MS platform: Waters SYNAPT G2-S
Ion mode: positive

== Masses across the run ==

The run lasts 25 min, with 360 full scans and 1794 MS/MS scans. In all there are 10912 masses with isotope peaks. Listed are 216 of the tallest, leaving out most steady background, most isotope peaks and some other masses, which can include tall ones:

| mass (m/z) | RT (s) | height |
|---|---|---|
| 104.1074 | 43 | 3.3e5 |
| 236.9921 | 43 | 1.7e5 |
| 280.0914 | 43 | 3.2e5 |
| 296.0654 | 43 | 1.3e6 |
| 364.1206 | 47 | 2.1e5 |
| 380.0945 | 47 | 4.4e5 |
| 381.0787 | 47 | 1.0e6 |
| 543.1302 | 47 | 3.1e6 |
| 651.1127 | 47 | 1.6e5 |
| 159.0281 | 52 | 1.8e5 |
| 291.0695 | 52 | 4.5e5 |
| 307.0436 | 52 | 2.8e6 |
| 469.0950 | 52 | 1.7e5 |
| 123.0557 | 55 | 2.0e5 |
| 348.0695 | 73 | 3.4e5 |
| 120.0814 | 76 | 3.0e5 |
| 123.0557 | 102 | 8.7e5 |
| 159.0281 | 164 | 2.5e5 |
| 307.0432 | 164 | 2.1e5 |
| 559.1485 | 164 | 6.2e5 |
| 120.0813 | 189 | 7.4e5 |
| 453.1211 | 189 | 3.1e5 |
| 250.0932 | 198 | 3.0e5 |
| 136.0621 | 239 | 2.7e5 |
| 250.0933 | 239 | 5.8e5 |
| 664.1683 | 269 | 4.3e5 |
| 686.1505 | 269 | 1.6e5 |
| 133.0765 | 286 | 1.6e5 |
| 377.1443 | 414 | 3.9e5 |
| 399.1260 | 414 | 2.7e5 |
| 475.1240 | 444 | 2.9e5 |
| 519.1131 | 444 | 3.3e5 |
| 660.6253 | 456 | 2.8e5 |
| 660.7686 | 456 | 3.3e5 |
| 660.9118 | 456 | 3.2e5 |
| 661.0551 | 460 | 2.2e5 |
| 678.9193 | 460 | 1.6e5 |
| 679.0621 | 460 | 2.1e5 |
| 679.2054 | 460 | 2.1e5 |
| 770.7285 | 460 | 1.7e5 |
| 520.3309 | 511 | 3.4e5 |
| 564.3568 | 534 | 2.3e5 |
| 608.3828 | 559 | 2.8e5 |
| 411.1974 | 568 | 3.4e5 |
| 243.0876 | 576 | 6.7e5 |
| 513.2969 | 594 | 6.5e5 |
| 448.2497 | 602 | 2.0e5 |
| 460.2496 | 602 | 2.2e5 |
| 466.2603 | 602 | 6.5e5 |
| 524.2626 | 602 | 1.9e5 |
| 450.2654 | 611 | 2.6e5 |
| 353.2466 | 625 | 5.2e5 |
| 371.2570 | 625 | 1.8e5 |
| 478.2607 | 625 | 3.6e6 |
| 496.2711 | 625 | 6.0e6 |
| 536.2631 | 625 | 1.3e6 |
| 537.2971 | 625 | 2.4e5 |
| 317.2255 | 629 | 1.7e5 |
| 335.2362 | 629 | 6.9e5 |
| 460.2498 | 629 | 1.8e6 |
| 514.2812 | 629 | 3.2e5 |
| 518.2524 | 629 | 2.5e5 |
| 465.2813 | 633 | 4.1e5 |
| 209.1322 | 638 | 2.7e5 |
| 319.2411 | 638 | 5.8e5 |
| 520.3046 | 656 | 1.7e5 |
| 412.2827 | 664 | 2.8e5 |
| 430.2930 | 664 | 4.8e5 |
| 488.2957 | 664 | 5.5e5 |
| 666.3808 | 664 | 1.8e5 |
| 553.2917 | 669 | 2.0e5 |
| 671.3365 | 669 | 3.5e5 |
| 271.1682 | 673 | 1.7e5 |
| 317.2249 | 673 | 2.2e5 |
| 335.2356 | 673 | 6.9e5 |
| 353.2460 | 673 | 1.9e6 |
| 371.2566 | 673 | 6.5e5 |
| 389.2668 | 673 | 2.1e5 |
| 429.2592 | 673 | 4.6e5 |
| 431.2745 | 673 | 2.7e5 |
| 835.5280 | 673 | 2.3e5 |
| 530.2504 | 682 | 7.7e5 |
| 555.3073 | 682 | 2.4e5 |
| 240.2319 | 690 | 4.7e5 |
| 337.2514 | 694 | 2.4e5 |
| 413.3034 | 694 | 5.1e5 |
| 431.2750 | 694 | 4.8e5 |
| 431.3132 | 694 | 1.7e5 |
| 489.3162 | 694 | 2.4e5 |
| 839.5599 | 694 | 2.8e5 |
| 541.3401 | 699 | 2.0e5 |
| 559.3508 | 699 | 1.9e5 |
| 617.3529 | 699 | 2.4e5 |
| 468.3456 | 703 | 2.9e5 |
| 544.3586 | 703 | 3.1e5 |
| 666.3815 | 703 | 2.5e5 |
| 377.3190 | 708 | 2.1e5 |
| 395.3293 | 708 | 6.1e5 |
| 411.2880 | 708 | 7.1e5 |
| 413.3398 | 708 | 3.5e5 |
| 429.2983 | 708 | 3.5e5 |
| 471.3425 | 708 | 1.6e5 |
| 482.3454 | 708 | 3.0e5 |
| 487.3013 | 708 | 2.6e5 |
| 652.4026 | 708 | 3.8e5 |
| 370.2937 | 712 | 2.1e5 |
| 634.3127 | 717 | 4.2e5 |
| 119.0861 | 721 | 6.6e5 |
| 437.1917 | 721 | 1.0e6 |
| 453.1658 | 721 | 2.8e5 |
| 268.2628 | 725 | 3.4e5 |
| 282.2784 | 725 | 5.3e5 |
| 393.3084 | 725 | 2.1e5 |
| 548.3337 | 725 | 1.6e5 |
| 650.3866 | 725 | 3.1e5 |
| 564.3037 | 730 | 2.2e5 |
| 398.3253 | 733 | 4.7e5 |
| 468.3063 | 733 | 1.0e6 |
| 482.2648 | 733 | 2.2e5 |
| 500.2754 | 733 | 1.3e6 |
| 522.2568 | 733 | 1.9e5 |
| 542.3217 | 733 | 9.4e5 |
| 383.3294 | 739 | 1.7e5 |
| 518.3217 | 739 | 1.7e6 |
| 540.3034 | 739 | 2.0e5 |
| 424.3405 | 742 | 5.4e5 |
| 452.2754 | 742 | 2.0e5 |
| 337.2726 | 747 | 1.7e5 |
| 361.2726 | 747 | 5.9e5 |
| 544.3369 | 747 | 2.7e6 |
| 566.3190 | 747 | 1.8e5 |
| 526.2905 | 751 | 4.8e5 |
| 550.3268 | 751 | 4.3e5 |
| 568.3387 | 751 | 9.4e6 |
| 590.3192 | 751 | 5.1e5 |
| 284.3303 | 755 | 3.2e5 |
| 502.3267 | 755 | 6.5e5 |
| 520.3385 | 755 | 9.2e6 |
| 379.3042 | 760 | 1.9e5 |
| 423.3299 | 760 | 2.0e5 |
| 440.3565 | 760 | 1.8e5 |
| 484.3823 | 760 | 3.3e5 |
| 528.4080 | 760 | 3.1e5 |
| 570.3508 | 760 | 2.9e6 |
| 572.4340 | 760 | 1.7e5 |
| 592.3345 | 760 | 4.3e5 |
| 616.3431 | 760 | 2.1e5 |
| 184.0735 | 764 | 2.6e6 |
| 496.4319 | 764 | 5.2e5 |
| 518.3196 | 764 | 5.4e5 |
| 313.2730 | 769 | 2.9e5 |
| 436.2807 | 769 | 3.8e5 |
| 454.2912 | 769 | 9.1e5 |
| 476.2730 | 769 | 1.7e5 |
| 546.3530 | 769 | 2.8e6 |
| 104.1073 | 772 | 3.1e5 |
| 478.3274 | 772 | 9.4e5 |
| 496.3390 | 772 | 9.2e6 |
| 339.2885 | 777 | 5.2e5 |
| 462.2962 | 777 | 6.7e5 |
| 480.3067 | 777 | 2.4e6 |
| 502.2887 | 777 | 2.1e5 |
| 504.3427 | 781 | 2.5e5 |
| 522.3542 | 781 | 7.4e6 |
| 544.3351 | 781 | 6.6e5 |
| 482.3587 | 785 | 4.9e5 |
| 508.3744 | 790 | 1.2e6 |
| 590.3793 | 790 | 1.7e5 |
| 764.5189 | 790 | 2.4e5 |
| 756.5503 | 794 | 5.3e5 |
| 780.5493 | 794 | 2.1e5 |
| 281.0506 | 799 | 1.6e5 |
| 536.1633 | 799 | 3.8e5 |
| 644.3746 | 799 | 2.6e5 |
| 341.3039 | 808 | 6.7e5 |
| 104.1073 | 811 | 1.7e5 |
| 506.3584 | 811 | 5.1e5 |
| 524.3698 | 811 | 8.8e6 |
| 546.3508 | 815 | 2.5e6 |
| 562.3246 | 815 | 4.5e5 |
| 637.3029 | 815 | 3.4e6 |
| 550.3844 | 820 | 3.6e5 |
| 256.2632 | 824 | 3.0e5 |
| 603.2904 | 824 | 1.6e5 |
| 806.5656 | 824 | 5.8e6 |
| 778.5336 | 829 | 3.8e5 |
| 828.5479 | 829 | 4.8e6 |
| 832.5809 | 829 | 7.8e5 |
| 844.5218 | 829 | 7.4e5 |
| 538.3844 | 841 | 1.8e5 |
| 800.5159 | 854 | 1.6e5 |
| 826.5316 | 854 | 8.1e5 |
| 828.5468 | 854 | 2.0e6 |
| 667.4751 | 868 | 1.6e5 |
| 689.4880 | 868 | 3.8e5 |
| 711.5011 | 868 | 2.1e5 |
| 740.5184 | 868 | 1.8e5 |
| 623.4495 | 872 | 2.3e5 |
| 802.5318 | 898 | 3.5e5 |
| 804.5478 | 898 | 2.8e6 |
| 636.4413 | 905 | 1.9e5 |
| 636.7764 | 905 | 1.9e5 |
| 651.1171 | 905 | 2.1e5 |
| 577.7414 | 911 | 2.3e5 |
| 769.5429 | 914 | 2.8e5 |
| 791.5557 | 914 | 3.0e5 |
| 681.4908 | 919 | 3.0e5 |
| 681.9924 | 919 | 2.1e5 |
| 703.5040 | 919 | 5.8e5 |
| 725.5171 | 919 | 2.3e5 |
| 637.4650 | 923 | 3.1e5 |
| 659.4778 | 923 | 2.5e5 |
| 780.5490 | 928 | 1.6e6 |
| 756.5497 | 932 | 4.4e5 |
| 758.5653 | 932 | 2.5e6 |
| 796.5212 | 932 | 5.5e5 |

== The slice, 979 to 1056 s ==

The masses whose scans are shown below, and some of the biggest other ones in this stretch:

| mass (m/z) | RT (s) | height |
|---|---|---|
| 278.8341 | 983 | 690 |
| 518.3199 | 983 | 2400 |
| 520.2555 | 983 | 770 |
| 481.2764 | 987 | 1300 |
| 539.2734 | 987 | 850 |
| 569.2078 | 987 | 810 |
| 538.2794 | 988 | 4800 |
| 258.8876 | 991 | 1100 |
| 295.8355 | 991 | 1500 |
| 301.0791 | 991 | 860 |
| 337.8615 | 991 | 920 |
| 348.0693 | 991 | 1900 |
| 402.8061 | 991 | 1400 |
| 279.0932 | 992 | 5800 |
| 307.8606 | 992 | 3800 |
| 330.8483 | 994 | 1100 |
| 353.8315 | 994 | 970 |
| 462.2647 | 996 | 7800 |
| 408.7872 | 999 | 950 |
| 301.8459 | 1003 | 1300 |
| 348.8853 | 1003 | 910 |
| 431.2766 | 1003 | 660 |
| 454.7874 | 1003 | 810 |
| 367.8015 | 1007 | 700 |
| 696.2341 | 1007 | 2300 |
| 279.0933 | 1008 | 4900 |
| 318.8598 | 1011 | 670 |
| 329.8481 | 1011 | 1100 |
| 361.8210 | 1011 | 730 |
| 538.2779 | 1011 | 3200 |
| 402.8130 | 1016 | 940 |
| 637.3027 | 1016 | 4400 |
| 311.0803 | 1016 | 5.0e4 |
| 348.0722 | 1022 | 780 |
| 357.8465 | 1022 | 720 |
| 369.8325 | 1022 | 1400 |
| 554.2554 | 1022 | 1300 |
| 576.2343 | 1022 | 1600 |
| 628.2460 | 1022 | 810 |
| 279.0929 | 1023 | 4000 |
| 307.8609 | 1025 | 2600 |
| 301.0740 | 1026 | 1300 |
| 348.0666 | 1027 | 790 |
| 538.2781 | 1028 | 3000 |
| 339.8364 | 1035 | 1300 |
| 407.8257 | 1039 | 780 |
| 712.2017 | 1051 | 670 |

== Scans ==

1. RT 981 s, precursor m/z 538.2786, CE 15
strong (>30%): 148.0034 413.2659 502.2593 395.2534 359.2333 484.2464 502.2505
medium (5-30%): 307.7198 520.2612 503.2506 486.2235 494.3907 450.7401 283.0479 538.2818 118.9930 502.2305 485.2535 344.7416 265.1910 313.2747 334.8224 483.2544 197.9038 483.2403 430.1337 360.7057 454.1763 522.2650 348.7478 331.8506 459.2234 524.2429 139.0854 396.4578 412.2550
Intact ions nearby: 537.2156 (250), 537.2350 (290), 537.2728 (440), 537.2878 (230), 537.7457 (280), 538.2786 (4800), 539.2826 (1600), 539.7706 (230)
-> [M+Na]+ of C26H45NO7S; a weak lead is Taurocholic acid, CC(CCC(=O)NCCS(=O)(=O)O)C1CCC2C3C(O)CC4CC(O)CCC4(C)C3CC(O)C12C or something close to it.

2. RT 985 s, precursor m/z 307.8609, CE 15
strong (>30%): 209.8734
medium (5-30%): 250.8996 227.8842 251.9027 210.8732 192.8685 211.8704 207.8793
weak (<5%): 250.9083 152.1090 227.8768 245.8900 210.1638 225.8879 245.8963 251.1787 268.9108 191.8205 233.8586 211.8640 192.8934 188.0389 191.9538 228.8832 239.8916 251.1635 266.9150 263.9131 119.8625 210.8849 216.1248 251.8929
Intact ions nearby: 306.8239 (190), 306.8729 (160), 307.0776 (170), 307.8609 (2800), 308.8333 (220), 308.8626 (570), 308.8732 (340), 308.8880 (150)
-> Reads as inorganic or metal-containing ion.

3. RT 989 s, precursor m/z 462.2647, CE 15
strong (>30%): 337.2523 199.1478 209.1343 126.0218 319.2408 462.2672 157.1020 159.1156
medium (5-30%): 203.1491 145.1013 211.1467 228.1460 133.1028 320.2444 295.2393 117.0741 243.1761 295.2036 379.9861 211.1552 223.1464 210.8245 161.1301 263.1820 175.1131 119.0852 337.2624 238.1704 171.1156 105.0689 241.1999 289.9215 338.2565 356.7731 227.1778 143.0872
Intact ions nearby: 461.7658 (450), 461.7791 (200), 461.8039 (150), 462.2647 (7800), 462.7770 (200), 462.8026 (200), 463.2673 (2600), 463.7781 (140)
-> Ion formula probably C26H40NO4S+. A better scan would help confirm this.

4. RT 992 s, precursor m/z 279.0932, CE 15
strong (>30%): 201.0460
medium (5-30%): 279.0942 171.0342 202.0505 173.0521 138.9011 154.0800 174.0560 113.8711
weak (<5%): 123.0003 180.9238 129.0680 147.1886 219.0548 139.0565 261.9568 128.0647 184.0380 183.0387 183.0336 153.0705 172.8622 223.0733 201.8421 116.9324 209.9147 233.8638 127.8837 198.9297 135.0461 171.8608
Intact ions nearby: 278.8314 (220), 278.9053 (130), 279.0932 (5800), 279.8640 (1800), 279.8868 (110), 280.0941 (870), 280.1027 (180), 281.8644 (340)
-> [M+H]+ of C18H15OP, probably Triphenylphosphine oxide, O=P(c1ccccc1)(c1ccccc1)c1ccccc1. Likely class: Benzene and substituted derivatives. A better scan would help confirm this.
Possible structures for C18H15OP [M+H]+ (probability): Triphenylphosphine oxide, O=P(c1ccccc1)(c1ccccc1)c1ccccc1 78%; something else 22%
Fragment ions: 201.0460 C12H10OP+ (*P(=O)(c1ccccc1)c1ccccc1); 279.0942 C18H16OP+ precursor

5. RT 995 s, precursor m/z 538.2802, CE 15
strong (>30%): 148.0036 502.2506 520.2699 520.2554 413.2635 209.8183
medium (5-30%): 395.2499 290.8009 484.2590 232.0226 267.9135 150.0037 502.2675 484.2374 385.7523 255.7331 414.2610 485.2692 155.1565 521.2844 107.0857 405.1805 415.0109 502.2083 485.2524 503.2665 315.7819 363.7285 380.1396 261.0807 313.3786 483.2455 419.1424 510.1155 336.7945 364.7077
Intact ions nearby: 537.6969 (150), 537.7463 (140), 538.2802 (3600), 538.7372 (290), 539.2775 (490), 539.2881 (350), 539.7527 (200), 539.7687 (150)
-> Ion formula probably C26H45NNaO7S+. Some main peaks are unassigned, so the spectrum may be mixed.

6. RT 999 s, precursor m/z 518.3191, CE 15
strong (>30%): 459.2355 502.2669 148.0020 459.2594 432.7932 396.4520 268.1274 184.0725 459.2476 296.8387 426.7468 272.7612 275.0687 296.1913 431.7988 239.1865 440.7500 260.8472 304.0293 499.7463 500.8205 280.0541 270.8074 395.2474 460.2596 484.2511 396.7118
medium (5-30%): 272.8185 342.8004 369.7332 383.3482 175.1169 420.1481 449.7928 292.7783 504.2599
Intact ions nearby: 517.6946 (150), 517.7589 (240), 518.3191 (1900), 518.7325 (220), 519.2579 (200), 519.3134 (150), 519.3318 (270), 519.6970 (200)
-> Ion formula probably C24H50NNaO7P+. A better scan would help confirm this. Some main peaks are unassigned, so the spectrum may be mixed. The spectrum may be mixed.

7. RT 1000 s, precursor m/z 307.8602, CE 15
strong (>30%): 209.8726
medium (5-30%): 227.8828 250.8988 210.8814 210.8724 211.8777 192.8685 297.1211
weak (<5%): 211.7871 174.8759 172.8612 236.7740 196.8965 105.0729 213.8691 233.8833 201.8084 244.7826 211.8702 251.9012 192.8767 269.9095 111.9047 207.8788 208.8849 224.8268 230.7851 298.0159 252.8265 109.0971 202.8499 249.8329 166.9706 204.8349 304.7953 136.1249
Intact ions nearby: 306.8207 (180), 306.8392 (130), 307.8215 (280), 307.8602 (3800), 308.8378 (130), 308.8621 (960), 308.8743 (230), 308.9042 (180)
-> Reads as inorganic or metal-containing ion.

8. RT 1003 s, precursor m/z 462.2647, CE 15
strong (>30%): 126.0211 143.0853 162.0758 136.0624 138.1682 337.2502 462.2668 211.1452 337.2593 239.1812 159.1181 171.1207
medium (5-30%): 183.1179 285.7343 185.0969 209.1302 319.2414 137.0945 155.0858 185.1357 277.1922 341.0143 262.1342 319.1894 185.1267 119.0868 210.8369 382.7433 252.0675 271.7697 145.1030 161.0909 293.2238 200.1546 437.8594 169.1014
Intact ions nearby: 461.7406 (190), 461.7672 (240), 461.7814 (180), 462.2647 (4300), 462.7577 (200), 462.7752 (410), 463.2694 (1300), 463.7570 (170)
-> Small ions: 169.1014 C13H13+, 155.0858 C12H11+, 143.0853 C11H11+.

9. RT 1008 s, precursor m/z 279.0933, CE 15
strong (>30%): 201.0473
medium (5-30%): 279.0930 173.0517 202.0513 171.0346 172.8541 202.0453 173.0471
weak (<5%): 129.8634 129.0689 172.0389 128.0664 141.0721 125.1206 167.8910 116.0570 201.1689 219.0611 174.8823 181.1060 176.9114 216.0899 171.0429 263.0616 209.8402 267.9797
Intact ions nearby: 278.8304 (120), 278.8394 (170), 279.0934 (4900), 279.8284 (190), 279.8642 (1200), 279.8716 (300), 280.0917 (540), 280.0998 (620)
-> [M+H]+ of C18H15OP; a weak lead is Triphenylphosphine oxide, O=P(c1ccccc1)(c1ccccc1)c1ccccc1 or something close to it.
Possible structures for C18H15OP [M+H]+ (probability): Triphenylphosphine oxide, O=P(c1ccccc1)(c1ccccc1)c1ccccc1 34%; something else 66%
Fragment ions: 201.0473 C12H10OP+ loss of C6H6; 279.0930 C18H16OP+ precursor

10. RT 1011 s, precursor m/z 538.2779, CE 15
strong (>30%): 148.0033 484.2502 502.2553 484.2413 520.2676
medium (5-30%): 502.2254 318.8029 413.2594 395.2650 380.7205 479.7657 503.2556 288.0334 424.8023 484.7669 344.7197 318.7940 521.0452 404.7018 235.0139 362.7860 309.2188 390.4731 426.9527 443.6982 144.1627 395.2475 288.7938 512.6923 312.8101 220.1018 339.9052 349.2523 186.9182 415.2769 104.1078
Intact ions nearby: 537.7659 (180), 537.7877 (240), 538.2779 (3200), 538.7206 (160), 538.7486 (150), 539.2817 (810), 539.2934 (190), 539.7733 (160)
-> Composition C26H45NNaO7S+; not identified further.

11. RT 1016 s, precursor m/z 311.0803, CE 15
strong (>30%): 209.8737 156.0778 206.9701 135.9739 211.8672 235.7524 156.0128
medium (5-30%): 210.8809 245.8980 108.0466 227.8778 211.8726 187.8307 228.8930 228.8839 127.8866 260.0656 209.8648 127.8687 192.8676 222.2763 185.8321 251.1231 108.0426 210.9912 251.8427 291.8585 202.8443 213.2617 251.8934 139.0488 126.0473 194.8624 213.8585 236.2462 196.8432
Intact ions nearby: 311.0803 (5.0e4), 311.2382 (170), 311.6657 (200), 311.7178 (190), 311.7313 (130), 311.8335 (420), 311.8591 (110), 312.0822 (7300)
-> Ion formula probably C12H15N4O4S+. Some main peaks are unassigned, so the spectrum may be mixed.

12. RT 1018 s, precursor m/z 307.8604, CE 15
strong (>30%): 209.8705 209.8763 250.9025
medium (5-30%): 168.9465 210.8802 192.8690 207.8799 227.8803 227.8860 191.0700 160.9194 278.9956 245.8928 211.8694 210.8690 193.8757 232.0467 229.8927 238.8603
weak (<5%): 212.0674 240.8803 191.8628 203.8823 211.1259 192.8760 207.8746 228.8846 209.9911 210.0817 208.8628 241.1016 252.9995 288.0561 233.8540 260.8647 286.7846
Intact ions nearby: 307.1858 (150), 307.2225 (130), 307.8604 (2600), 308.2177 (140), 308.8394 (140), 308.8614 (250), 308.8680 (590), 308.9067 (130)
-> Reads as inorganic or metal-containing ion. A better scan would help confirm this.

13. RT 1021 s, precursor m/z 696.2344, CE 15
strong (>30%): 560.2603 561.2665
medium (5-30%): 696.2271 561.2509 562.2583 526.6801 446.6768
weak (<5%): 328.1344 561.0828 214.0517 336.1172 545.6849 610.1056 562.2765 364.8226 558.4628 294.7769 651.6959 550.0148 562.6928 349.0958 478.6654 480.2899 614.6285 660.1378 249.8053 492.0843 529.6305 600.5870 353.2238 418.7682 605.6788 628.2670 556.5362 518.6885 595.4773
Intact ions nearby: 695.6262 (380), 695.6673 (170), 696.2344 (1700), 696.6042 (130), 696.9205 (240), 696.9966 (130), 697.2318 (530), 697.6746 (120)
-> Ranked ion formulas (unconfirmed): C38H38N3O8S+ 0.09. The spectrum may be mixed.

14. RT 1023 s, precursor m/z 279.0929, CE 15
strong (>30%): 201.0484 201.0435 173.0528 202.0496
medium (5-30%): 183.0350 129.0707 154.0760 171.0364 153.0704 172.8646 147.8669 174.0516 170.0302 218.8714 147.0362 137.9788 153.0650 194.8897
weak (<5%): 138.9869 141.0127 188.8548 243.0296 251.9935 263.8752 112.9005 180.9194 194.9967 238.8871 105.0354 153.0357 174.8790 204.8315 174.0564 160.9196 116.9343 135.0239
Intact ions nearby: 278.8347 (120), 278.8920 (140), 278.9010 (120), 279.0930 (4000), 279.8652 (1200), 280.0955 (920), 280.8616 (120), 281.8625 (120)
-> Composition C18H16OP+; not identified further. A better scan would help confirm this. Some main peaks are unassigned, so the spectrum may be mixed.

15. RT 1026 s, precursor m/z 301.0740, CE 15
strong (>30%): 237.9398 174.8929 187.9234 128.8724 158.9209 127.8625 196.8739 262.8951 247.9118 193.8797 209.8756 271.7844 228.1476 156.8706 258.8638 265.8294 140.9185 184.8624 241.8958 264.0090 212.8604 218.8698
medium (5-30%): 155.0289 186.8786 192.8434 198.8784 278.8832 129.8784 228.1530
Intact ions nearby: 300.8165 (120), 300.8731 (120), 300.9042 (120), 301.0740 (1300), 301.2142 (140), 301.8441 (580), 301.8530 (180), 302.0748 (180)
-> Composition C18H15NaOP+; not identified further. Another ion of the same compound would help confirm this. Some main peaks are unassigned, so the spectrum may be mixed. The spectrum may be mixed.

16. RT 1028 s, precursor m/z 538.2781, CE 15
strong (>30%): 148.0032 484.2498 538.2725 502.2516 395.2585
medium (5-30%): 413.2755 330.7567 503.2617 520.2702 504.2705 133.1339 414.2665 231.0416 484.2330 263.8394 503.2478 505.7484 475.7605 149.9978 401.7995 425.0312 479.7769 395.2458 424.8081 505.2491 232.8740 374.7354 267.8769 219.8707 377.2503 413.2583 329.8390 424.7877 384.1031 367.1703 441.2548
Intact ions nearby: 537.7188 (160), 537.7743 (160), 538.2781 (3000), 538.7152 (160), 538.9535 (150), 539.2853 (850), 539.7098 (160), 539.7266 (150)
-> [M+Na]+ of C26H45NO7S; a weak lead is Taurocholic acid, CC(CCC(=O)NCCS(=O)(=O)O)C1CCC2C3C(O)CC4CC(O)CCC4(C)C3CC(O)C12C or something close to it.
Fragment ions: 149.9978 C5H5NNaOS+; 413.2583 C19H41O7S+; 484.2330 C22H39NNaO7S+ loss of C4H6; 520.2702 C26H43NNaO6S+ loss of H2O

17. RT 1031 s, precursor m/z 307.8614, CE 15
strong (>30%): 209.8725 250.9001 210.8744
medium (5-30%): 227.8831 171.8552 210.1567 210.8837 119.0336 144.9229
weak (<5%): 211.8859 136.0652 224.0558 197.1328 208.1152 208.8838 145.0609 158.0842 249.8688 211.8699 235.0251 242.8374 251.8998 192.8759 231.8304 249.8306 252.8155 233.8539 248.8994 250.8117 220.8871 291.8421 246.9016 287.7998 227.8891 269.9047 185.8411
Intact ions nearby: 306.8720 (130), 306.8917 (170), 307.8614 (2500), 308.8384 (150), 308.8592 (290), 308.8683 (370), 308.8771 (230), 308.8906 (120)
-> Reads as inorganic or metal-containing ion.

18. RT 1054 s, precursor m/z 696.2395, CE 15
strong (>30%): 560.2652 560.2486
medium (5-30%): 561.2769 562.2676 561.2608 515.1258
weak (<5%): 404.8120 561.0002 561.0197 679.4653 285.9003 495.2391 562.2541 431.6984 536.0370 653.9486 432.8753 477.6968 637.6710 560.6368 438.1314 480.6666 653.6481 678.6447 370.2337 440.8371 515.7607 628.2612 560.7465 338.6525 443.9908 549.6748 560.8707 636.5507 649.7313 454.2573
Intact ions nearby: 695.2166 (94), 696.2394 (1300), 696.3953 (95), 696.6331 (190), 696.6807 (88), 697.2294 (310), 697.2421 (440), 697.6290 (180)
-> Ranked ion formulas (unconfirmed): C32H43NO14P+ 0.33. The spectrum may be mixed.

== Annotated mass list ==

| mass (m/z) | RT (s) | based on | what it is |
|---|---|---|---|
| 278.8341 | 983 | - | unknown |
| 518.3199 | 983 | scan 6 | tentatively C24H50NNaO7P+ (the spectrum may be mixed) |
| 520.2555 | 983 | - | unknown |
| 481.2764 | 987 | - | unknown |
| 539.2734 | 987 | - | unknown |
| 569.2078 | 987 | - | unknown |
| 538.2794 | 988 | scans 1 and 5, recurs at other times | tentatively Taurocholic acid or an isomer, C26H45NO7S [M+Na]+ (perhaps background, or a peak's tail) |
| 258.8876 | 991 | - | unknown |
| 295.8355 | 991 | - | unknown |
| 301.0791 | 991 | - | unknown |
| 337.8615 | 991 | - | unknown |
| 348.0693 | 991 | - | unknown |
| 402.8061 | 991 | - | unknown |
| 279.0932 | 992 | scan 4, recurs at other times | likely Triphenylphosphine oxide, C18H15OP [M+H]+, usually a lab contaminant (perhaps background, or a peak's tail) |
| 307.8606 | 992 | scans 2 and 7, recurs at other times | probably an inorganic or metal-containing ion (perhaps background, or a peak's tail) |
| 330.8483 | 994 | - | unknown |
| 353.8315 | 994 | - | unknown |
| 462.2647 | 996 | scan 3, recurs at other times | tentatively C26H40NO4S+ (perhaps background, or a peak's tail) |
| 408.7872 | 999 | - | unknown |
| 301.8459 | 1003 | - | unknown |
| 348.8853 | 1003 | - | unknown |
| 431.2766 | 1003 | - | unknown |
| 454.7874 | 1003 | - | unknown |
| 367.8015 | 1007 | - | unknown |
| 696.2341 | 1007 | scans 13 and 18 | unknown |
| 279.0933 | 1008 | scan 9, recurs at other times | tentatively Triphenylphosphine oxide or an isomer, C18H15OP [M+H]+, usually a lab contaminant (perhaps background, or a peak's tail) |
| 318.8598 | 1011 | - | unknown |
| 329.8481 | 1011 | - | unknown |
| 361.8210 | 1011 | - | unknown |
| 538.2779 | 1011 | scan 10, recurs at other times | probably C26H45NNaO7S+ (perhaps background, or a peak's tail) |
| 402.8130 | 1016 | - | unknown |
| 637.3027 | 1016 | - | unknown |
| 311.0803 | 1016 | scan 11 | tentatively C12H15N4O4S+ (the spectrum may be mixed) |
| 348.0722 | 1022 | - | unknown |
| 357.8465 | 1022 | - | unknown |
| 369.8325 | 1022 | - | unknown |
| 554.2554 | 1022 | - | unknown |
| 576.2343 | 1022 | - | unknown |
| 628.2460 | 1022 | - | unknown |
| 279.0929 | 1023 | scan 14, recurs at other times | probably C18H16OP+ (the spectrum may be mixed) (perhaps background, or a peak's tail) |
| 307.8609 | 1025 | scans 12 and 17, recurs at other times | probably an inorganic or metal-containing ion (perhaps background, or a peak's tail) |
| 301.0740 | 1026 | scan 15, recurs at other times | probably C18H15NaOP+ (the spectrum may be mixed) (perhaps background, or a peak's tail) |
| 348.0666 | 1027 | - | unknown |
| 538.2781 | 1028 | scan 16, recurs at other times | tentatively Taurocholic acid or an isomer, C26H45NO7S [M+Na]+ (perhaps background, or a peak's tail) |
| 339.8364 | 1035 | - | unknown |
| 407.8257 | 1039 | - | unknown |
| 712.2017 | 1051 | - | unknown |